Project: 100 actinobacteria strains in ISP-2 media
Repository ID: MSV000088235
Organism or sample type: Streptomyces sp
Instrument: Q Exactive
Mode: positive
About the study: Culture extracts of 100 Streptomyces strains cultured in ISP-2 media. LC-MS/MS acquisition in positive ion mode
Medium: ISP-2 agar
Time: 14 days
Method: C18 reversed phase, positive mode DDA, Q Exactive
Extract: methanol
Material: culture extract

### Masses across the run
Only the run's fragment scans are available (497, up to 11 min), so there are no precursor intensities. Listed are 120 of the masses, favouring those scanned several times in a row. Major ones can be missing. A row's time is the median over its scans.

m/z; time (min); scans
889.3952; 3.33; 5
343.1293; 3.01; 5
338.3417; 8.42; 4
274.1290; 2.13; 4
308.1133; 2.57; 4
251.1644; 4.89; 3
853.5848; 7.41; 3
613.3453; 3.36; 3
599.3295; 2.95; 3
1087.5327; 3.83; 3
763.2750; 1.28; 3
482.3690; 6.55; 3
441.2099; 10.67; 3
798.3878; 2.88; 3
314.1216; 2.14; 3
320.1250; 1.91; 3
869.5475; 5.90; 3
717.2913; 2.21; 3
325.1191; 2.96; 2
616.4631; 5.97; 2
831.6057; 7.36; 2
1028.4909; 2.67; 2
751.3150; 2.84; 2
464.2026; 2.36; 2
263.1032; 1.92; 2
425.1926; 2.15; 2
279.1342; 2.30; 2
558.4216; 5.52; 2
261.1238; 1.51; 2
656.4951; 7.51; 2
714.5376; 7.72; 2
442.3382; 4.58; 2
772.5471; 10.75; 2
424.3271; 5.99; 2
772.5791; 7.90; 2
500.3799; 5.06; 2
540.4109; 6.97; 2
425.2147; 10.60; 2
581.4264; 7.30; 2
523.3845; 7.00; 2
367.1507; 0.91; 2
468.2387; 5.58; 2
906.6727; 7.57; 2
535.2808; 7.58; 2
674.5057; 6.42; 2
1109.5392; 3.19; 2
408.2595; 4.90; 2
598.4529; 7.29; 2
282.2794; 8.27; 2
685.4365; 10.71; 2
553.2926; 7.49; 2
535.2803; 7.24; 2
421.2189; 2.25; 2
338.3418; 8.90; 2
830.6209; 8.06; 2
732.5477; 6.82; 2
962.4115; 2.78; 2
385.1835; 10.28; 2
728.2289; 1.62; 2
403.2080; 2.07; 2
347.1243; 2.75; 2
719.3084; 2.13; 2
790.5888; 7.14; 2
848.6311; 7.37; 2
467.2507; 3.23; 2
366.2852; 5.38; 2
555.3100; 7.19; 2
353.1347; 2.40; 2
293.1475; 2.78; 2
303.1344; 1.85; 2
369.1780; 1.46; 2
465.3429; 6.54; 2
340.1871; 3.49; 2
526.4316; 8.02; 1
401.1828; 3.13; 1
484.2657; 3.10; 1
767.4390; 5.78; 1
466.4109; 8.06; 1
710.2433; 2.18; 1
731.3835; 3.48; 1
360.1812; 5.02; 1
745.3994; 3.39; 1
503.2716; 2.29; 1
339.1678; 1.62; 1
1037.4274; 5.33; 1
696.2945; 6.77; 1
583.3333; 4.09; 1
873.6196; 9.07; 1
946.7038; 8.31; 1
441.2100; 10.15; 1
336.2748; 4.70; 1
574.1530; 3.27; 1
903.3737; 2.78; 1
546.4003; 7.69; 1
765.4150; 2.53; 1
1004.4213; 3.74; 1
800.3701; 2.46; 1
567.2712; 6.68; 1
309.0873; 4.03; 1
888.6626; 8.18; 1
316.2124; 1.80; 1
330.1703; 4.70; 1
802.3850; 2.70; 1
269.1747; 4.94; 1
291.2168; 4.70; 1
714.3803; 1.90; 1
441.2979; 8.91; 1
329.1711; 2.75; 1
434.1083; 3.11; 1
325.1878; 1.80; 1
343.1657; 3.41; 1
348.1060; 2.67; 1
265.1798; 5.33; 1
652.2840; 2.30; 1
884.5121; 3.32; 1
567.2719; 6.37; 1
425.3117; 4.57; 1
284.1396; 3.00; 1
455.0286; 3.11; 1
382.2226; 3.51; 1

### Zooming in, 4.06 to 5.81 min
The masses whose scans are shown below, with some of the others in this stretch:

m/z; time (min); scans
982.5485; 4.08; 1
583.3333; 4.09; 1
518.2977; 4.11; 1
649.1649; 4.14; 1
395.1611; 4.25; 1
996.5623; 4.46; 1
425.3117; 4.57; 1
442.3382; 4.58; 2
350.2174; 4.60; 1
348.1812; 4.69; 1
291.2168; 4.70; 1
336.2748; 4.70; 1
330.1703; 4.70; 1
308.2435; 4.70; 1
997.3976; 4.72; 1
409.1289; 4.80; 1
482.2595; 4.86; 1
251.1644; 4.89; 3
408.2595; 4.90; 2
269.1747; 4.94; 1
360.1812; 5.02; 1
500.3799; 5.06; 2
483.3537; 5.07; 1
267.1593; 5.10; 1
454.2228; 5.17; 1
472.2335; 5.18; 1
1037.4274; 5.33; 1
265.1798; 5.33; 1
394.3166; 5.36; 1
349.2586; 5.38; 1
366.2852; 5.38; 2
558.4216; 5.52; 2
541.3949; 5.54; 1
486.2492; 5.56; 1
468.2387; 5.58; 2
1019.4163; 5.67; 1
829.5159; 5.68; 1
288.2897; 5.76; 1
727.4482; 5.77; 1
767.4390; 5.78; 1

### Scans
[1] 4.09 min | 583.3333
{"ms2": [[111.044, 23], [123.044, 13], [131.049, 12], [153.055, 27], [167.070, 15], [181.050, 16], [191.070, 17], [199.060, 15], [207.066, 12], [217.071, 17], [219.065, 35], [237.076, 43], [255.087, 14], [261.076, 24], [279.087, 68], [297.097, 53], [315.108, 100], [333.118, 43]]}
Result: Fragments with one fitting formula: 153.055 C8H9O3+, 123.044 C7H7O2+, 111.044 C6H7O2+. Ranked ion formulas (unconfirmed): C28H47N4O9+, score 0.13.

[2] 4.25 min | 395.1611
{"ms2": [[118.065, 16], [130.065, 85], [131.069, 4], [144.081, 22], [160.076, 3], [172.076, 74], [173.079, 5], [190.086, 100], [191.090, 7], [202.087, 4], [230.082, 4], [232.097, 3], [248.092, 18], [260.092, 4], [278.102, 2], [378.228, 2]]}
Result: Ion C22H23N2O5+, likely [M+H]+ of C22H22N2O5; structure open. Confidence 0.94. Likely class: Indoles and derivatives.
Peak assignments: 118.065 C8H8N+ | 130.065 C9H8N+ | 144.081 C10H10N+ | 172.076 C11H10NO+ | 190.086 C11H12NO2+ | 202.087 C12H12NO2+ | 230.082 C13H12NO3+ | 248.092 C13H14NO4+
Candidates for C22H22N2O5 [M+H]+, with the chance of each: O=C(O)C(O)Cc1c(C(c2c[nH]c3ccccc23)C(O)CO)[nH]c2ccccc12 (in silico), p=0.13 | not listed, p=0.87

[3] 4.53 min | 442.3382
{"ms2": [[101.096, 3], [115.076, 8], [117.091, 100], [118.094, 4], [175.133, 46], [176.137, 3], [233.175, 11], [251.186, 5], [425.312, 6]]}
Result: Likely PPG (7), CC(O)COC(C)COC(C)COC(C)COC(C)COC(C)COC(C)CO (C21H44O8, [M+NH4]+). Confidence 0.75. Likely class: Organooxygen compounds.
Peak assignments: 115.076 C6H11O2+ | 117.091 C6H13O2+ | 175.133 C9H19O3+ | 233.175 C12H25O4+ | 251.186 C12H27O5+ | 425.312 C21H45O8+
Candidates for C21H44O8 [M+NH4]+, with the chance of each: PPG (7), CC(O)COC(C)COC(C)COC(C)COC(C)COC(C)COC(C)CO, p=0.75 | CC(O)COCC(C)OCC(C)OCC(C)OCC(C)OCC(C)OCC(C)O, p=0.04 | not listed, p=0.21

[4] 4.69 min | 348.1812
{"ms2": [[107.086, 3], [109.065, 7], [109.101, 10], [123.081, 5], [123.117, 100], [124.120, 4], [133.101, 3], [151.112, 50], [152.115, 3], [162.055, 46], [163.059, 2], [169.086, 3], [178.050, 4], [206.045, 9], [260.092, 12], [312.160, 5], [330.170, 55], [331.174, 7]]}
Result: Ion C19H26NO5+, likely [M+H]+ of C19H25NO5; structure open. Confidence 0.93.
Peak assignments: 109.065 C7H9O+ | 109.101 C8H13+ | 123.081 C8H11O+ | 123.117 C9H15+ | 151.112 C10H15O+ | 162.055 C9H8NO2+ | 206.045 C10H8NO4+ | 260.092 C14H14NO4+ | 312.160 C19H22NO3+ | 330.170 C19H24NO4+

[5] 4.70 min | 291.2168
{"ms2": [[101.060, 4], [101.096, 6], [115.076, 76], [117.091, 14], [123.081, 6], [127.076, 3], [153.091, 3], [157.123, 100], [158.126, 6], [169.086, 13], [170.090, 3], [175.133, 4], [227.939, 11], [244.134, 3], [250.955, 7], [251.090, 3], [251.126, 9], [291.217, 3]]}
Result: Ion C15H31O5+, likely [M+H]+ of C15H30O5; structure open. Confidence 0.94.
Peak assignments: 101.060 C5H9O2+ | 101.096 C6H13O+ | 115.076 C6H11O2+ | 117.091 C6H13O2+ | 123.081 C8H11O+ | 157.123 C9H17O2+ | 175.133 C9H19O3+ | 291.217 precursor

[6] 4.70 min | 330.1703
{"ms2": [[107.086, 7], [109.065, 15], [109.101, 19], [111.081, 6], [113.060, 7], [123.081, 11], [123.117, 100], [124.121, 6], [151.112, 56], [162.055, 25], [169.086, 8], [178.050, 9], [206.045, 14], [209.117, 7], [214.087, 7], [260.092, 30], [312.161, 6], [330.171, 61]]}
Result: Comes out with scan 4, and the two masses fit one molecule, C19H25NO5, as [M+H]+ there and [M+H-H2O]+ here. So this ion is probably C19H24NO4+.
Peak assignments: 107.086 C8H11+ | 109.065 C7H9O+ | 109.101 C8H13+ | 111.081 C7H11O+ | 113.060 C6H9O2+ | 123.081 C8H11O+ | 123.117 C9H15+ | 151.112 C10H15O+ | 162.055 C9H8NO2+ | 169.086 C9H13O3+ | 178.050 C9H8NO3+ | 206.045 C10H8NO4+ | 209.117 C12H17O3+ | 214.087 C13H12NO2+ | 260.092 C14H14NO4+ | 312.161 C19H22NO3+ | 330.171 precursor

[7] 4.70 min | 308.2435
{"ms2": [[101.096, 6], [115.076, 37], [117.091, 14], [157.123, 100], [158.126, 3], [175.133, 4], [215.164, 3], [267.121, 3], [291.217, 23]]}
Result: Appears at about the same time as scan 5, and together they fit one molecule, C15H30O5, as [M+H]+ there and [M+NH4]+ here. So this ion is probably C15H34NO5+.
Peak assignments: 101.096 C6H13O+ | 115.076 C6H11O2+ | 117.091 C6H13O2+ | 157.123 C9H17O2+ | 175.133 C9H19O3+ | 291.217 C15H31O5+

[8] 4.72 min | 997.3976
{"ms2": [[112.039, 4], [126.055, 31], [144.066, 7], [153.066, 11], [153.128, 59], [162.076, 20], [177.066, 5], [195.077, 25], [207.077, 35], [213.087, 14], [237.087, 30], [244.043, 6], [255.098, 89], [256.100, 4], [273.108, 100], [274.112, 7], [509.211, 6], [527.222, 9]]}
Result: Fragments with one fitting formula: 153.128 C10H17O+, 144.066 C6H10NO3+, 126.055 C6H8NO2+.

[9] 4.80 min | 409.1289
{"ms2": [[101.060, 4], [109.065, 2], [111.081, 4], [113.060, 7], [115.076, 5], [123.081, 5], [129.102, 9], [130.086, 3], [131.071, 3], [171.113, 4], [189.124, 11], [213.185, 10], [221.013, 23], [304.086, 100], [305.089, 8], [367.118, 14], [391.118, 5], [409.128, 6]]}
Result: Neutral losses: C2H2O to 367.118. Fragments with one fitting formula: 129.102 C6H13N2O+, 113.060 C6H9O2+. Ranked ion formulas (unconfirmed): C15H25N2O9S+, score 0.17; C16H21N6O5S+, score 0.08.

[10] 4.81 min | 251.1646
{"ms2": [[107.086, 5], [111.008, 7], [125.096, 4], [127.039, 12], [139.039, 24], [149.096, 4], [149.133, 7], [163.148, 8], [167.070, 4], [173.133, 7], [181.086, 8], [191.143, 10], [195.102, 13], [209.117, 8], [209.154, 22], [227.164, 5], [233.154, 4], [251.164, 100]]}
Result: Composition C15H23O3+; not identified further. Confidence 1.00.
Peak assignments: 107.086 C8H11+ | 111.008 C5H3O3+ | 125.096 C8H13O+ | 127.039 C6H7O3+ | 139.039 C7H7O3+ | 149.096 C10H13O+ | 149.133 C11H17+ | 163.148 C12H19+ | 167.070 C9H11O3+ | 173.133 C13H17+ | 181.086 C10H13O3+ | 191.143 C13H19O+ | 195.102 C11H15O3+ | 209.117 C12H17O3+ | 209.154 C13H21O2+ | 233.154 C15H21O2+ | 251.164 precursor

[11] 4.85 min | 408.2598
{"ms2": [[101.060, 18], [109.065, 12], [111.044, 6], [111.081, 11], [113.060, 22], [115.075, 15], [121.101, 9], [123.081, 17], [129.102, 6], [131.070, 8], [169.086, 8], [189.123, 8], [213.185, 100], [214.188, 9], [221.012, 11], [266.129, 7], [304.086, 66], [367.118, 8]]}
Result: Best ion formula, uncertain: C19H38NO8+. Confidence 0.52.
Peak assignments: 101.060 C5H9O2+ | 109.065 C7H9O+ | 111.044 C6H7O2+ | 111.081 C7H11O+ | 113.060 C6H9O2+ | 115.075 C6H11O2+ | 121.101 C9H13+ | 123.081 C8H11O+ | 131.070 C6H11O3+ | 169.086 C9H13O3+ | 213.185 C13H25O2+

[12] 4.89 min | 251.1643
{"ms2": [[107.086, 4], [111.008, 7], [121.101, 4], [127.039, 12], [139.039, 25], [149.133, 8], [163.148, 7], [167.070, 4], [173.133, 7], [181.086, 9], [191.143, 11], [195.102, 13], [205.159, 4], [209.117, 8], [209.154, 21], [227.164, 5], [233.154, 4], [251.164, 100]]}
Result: Composition C15H23O3+; not identified further. Confidence 1.00.
Peak assignments: 107.086 C8H11+ | 111.008 C5H3O3+ | 121.101 C9H13+ | 127.039 C6H7O3+ | 139.039 C7H7O3+ | 149.133 C11H17+ | 163.148 C12H19+ | 167.070 C9H11O3+ | 173.133 C13H17+ | 181.086 C10H13O3+ | 191.143 C13H19O+ | 195.102 C11H15O3+ | 205.159 C14H21O+ | 209.117 C12H17O3+ | 209.154 C13H21O2+ | 233.154 C15H21O2+ | 251.164 precursor

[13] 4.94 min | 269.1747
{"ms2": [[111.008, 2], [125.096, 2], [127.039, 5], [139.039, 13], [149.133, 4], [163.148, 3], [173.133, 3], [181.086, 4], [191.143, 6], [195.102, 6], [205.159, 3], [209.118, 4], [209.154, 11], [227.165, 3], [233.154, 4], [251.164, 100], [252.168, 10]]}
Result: Ion C15H25O4+, likely [M+H]+ of C15H24O4; structure open. Confidence 0.99.
Peak assignments: 127.039 C6H7O3+ | 139.039 C7H7O3+ | 149.133 C11H17+ | 181.086 C10H13O3+ | 191.143 C13H19O+ | 195.102 C11H15O3+ | 209.118 C12H17O3+ | 209.154 C13H21O2+ | 233.154 C15H21O2+ | 251.164 C15H23O3+
Candidates for C15H24O4 [M+H]+, with the chance of each: O=c1cc(O)cc(CCCCCCCCCCO)o1 (in silico), p=0.12 | not listed, p=0.88

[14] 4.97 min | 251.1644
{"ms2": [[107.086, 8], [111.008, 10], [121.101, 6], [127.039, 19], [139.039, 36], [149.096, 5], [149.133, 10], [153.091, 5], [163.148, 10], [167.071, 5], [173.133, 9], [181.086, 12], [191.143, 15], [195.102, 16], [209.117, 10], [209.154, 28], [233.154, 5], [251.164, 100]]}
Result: Comes out with scan 13, and the two masses fit one molecule, C15H24O4, as [M+H]+ there and [M+H-H2O]+ here. That would make the ion C15H23O3+.
Peak assignments: 107.086 C8H11+ | 111.008 C5H3O3+ | 121.101 C9H13+ | 127.039 C6H7O3+ | 139.039 C7H7O3+ | 149.096 C10H13O+ | 149.133 C11H17+ | 153.091 C9H13O2+ | 163.148 C12H19+ | 167.071 C9H11O3+ | 173.133 C13H17+ | 181.086 C10H13O3+ | 191.143 C13H19O+ | 195.102 C11H15O3+ | 209.117 C12H17O3+ | 209.154 C13H21O2+ | 233.154 C15H21O2+ | 251.164 precursor

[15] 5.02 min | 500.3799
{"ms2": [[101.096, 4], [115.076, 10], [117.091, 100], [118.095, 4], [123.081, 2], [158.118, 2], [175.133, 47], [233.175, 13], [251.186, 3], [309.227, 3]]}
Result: Likely PPG (8), CC(O)COC(C)COC(C)COC(C)COC(C)COC(C)COC(C)COC(C)CO (C24H50O9, [M+NH4]+). Confidence 0.76. Likely class: Organooxygen compounds.
Peak assignments: 115.076 C6H11O2+ | 117.091 C6H13O2+ | 175.133 C9H19O3+ | 233.175 C12H25O4+
Candidates for C24H50O9 [M+NH4]+, with the chance of each: PPG (8), CC(O)COC(C)COC(C)COC(C)COC(C)COC(C)COC(C)COC(C)CO, p=0.76 | OCCCOCCCOCCCOCCCOCCCOCCCOCCCOCCCO, p=0.05 | CC(O)COC(C)COC(C)COC(C)COCC(C)OCC(C)OCC(C)OCC(C)O, p=0.04 | not listed, p=0.15

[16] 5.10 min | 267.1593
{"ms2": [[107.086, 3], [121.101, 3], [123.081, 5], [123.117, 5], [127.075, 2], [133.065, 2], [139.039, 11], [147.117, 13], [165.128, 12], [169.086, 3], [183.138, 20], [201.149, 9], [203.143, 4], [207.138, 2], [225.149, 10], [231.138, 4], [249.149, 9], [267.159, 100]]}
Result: Composition C15H23O4+; not identified further. Confidence 0.99.
Peak assignments: 107.086 C8H11+ | 121.101 C9H13+ | 123.081 C8H11O+ | 123.117 C9H15+ | 127.075 C7H11O2+ | 133.065 C9H9O+ | 139.039 C7H7O3+ | 147.117 C11H15+ | 165.128 C11H17O+ | 169.086 C9H13O3+ | 183.138 C11H19O2+ | 201.149 C11H21O3+ | 203.143 C14H19O+ | 207.138 C13H19O2+ | 225.149 C13H21O3+ | 231.138 C15H19O2+ | 249.149 C15H21O3+ | 267.159 precursor

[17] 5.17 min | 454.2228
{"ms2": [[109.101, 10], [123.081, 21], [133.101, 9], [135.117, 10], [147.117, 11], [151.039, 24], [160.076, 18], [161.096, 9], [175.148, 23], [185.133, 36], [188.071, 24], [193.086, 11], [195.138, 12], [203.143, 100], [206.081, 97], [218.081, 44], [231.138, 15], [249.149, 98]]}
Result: Best ion formula, uncertain: C26H32NO6+. Confidence 0.61.
Peak assignments: 109.101 C8H13+ | 123.081 C8H11O+ | 133.101 C10H13+ | 135.117 C10H15+ | 147.117 C11H15+ | 151.039 C8H7O3+ | 160.076 C10H10NO+ | 161.096 C11H13O+ | 175.148 C13H19+ | 185.133 C14H17+ | 188.071 C11H10NO2+ | 193.086 C11H13O3+ | 195.138 C12H19O2+ | 203.143 C14H19O+ | 206.081 C11H12NO3+ | 218.081 C12H12NO3+ | 231.138 C15H19O2+ | 249.149 C15H21O3+

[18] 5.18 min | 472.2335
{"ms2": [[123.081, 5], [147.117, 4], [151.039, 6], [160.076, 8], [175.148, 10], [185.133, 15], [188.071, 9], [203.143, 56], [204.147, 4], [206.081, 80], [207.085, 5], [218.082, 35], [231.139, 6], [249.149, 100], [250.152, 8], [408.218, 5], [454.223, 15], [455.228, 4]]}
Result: Best ion formula, uncertain: C26H34NO7+. Confidence 0.81.
Peak assignments: 123.081 C8H11O+ | 151.039 C8H7O3+ | 160.076 C10H10NO+ | 175.148 C13H19+ | 185.133 C14H17+ | 188.071 C11H10NO2+ | 203.143 C14H19O+ | 206.081 C11H12NO3+ | 218.082 C12H12NO3+ | 231.139 C15H19O2+ | 249.149 C15H21O3+ | 408.218 C25H30NO4+ | 454.223 C26H32NO6+

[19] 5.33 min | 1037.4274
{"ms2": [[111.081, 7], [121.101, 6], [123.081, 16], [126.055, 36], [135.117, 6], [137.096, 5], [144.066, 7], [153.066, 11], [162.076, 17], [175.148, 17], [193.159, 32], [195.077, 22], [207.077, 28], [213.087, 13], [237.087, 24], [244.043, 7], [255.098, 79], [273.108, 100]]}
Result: Fragments with one fitting formula: 153.066 C7H9N2O2+, 144.066 C6H10NO3+, 135.117 C10H15+, 126.055 C6H8NO2+, 123.081 C8H11O+, 121.101 C9H13+, 111.081 C7H11O+.

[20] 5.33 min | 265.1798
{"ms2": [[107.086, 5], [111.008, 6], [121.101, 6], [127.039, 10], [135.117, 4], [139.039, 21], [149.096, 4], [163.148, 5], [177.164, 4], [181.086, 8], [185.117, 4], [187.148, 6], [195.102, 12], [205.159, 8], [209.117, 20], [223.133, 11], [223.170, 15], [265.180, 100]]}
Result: Composition C16H25O3+; not identified further. Confidence 0.99.
Peak assignments: 107.086 C8H11+ | 111.008 C5H3O3+ | 121.101 C9H13+ | 127.039 C6H7O3+ | 135.117 C10H15+ | 139.039 C7H7O3+ | 149.096 C10H13O+ | 163.148 C12H19+ | 177.164 C13H21+ | 181.086 C10H13O3+ | 185.117 C10H17O3+ | 187.148 C14H19+ | 195.102 C11H15O3+ | 205.159 C14H21O+ | 209.117 C12H17O3+ | 223.133 C13H19O3+ | 223.170 C14H23O2+ | 265.180 precursor

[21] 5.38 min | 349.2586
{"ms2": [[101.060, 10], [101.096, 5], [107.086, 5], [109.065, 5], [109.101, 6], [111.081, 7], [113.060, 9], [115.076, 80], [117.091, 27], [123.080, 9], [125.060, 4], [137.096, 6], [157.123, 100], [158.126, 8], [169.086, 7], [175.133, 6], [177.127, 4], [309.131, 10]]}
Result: Composition C18H37O6+; not identified further. Confidence 0.99.
Peak assignments: 101.060 C5H9O2+ | 101.096 C6H13O+ | 107.086 C8H11+ | 109.065 C7H9O+ | 109.101 C8H13+ | 111.081 C7H11O+ | 113.060 C6H9O2+ | 115.076 C6H11O2+ | 117.091 C6H13O2+ | 123.080 C8H11O+ | 125.060 C7H9O2+ | 137.096 C9H13O+ | 157.123 C9H17O2+ | 169.086 C9H13O3+ | 175.133 C9H19O3+ | 177.127 C12H17O+

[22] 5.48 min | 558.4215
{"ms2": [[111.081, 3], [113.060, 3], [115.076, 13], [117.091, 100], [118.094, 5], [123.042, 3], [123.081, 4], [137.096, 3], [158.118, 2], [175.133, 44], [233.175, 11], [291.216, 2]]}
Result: [M+NH4]+ of C27H56O10; best candidate, uncertain: PPG (9), CC(O)COC(C)COC(C)COC(C)COC(C)COC(C)COC(C)COC(C)COC(C)CO. Confidence 0.65. Likely class: Organooxygen compounds.
Peak assignments: 115.076 C6H11O2+ | 117.091 C6H13O2+ | 175.133 C9H19O3+ | 233.175 C12H25O4+
Candidates for C27H56O10 [M+NH4]+, with the chance of each: PPG (9), CC(O)COC(C)COC(C)COC(C)COC(C)COC(C)COC(C)COC(C)COC(C)CO, p=0.65 | not listed, p=0.35

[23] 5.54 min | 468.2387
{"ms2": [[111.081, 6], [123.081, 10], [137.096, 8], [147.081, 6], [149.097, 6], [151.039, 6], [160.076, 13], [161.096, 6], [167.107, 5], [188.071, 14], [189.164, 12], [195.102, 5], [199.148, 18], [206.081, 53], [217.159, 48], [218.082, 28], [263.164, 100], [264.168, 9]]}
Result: Ion C27H34NO6+, likely [M+H]+ of C27H33NO6; structure open. Confidence 0.84.
Peak assignments: 111.081 C7H11O+ | 123.081 C8H11O+ | 137.096 C9H13O+ | 147.081 C10H11O+ | 149.097 C10H13O+ | 151.039 C8H7O3+ | 160.076 C10H10NO+ | 161.096 C11H13O+ | 167.107 C10H15O2+ | 188.071 C11H10NO2+ | 189.164 C14H21+ | 195.102 C11H15O3+ | 199.148 C15H19+ | 206.081 C11H12NO3+ | 217.159 C15H21O+ | 218.082 C12H12NO3+ | 263.164 C16H23O3+

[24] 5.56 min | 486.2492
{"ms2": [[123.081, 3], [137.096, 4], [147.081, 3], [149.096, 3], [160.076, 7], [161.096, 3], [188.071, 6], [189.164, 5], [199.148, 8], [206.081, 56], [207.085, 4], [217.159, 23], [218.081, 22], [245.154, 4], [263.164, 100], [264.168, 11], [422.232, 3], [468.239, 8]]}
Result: Best ion formula, uncertain: C27H36NO7+. Confidence 0.76.
Peak assignments: 160.076 C10H10NO+ | 188.071 C11H10NO2+ | 189.164 C14H21+ | 199.148 C15H19+ | 206.081 C11H12NO3+ | 217.159 C15H21O+ | 218.081 C12H12NO3+ | 263.164 C16H23O3+ | 468.239 C27H34NO6+

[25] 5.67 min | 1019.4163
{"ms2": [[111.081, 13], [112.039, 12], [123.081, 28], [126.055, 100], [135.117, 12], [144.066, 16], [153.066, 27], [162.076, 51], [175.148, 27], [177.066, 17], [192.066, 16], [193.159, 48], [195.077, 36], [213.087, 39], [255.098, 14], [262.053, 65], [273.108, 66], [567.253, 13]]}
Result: Fragments with one fitting formula: 153.066 C7H9N2O2+, 144.066 C6H10NO3+, 135.117 C10H15+, 126.055 C6H8NO2+, 123.081 C8H11O+, 112.039 C5H6NO2+, 111.081 C7H11O+.

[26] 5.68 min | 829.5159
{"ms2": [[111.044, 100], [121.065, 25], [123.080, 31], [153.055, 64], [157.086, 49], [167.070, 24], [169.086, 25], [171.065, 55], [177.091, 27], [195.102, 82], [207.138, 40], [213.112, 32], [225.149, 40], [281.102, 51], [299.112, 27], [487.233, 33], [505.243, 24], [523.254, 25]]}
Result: Fragments with one fitting formula: 157.086 C8H13O3+, 153.055 C8H9O3+, 123.080 C8H11O+, 121.065 C8H9O+, 111.044 C6H7O2+.

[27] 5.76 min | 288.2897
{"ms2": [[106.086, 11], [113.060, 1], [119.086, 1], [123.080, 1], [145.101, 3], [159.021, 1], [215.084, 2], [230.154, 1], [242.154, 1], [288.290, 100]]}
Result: Composition C17H38NO2+; not identified further. Confidence 0.98.

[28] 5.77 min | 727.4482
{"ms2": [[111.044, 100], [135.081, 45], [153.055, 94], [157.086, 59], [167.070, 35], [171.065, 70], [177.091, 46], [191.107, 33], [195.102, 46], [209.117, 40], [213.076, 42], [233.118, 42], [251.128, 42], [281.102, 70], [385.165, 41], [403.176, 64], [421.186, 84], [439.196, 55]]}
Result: Fragments with one fitting formula: 157.086 C8H13O3+, 153.055 C8H9O3+, 135.081 C9H11O+, 111.044 C6H7O2+.

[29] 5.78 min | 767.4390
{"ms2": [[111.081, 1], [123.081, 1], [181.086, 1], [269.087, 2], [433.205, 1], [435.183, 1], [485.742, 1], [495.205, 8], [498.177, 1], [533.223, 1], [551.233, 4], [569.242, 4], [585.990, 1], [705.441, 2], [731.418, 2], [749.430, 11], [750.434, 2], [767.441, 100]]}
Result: Neutral losses: H2O to 749.430, 2 H2O to 731.418. Fragments with one fitting formula: 123.081 C8H11O+, 111.081 C7H11O+.

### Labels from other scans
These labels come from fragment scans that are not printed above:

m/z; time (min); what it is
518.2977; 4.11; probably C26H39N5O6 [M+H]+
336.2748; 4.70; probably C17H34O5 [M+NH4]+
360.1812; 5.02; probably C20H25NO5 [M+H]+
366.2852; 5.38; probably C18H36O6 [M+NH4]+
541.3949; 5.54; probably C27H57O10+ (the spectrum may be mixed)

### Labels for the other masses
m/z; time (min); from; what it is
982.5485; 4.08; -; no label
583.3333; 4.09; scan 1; no label
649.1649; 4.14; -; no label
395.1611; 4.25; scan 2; probably C22H22N2O5 [M+H]+
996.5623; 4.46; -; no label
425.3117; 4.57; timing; probably [M+H]+ of the molecule that gives 442.3382 (likely PPG (7)), usually a lab contaminant
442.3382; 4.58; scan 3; likely PPG (7), C21H44O8 [M+NH4]+, usually a lab contaminant
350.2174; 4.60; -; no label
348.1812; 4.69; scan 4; probably C19H25NO5 [M+H]+
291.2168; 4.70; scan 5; probably C15H30O5 [M+H]+
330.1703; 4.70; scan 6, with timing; probably [M+H-H2O]+ of the molecule that gives 348.1812 (C19H25NO5)
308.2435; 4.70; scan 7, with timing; probably [M+NH4]+ of the molecule that gives 291.2168 (C15H30O5)
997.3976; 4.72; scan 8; no label
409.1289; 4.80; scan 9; no label
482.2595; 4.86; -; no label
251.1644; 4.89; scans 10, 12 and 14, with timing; probably [M+H-H2O]+ of the molecule that gives 269.1747 (C15H24O4)
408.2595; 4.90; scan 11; tentatively C19H38NO8+
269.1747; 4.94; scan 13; probably C15H24O4 [M+H]+
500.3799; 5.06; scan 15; likely PPG (8), C24H50O9 [M+NH4]+, usually a lab contaminant
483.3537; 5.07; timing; probably [M+H]+ of the molecule that gives 500.3799 (likely PPG (8)), usually a lab contaminant
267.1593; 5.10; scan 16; C15H23O4+
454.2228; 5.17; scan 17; tentatively C26H32NO6+
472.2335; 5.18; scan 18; tentatively C26H34NO7+
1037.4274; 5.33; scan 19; no label
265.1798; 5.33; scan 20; C16H25O3+
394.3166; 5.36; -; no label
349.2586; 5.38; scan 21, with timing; probably [M+H]+ of the molecule that gives 366.2852 (C18H36O6)
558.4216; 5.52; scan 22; tentatively PPG (9), C27H56O10 [M+NH4]+, usually a lab contaminant
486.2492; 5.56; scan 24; tentatively C27H36NO7+
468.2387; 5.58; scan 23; probably C27H33NO6 [M+H]+
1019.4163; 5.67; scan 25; no label
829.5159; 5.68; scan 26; no label
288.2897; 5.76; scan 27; C17H38NO2+
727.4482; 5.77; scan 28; no label
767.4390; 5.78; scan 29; no label

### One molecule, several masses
- At 4.58 min, 2 masses probably come from one molecule, likely PPG (7) (C21H44O8), usually a lab contaminant: 442.3382 [M+NH4]+ and 425.3117 [M+H]+.
- At 4.69 min, 2 masses probably come from one molecule, C19H25NO5: 348.1812 [M+H]+ and 330.1703 [M+H-H2O]+.
- At 4.70 min, 2 masses probably come from one molecule, C15H30O5: 291.2168 [M+H]+ and 308.2435 [M+NH4]+.
- At 4.94 min, 2 masses probably come from one molecule, C15H24O4: 269.1747 [M+H]+ and 251.1644 [M+H-H2O]+.
- At 5.06 min, 2 masses probably come from one molecule, likely PPG (8) (C24H50O9), usually a lab contaminant: 500.3799 [M+NH4]+ and 483.3537 [M+H]+.
- At 5.38 min, 2 masses probably come from one molecule, C18H36O6: 366.2852 [M+NH4]+ and 349.2586 [M+H]+.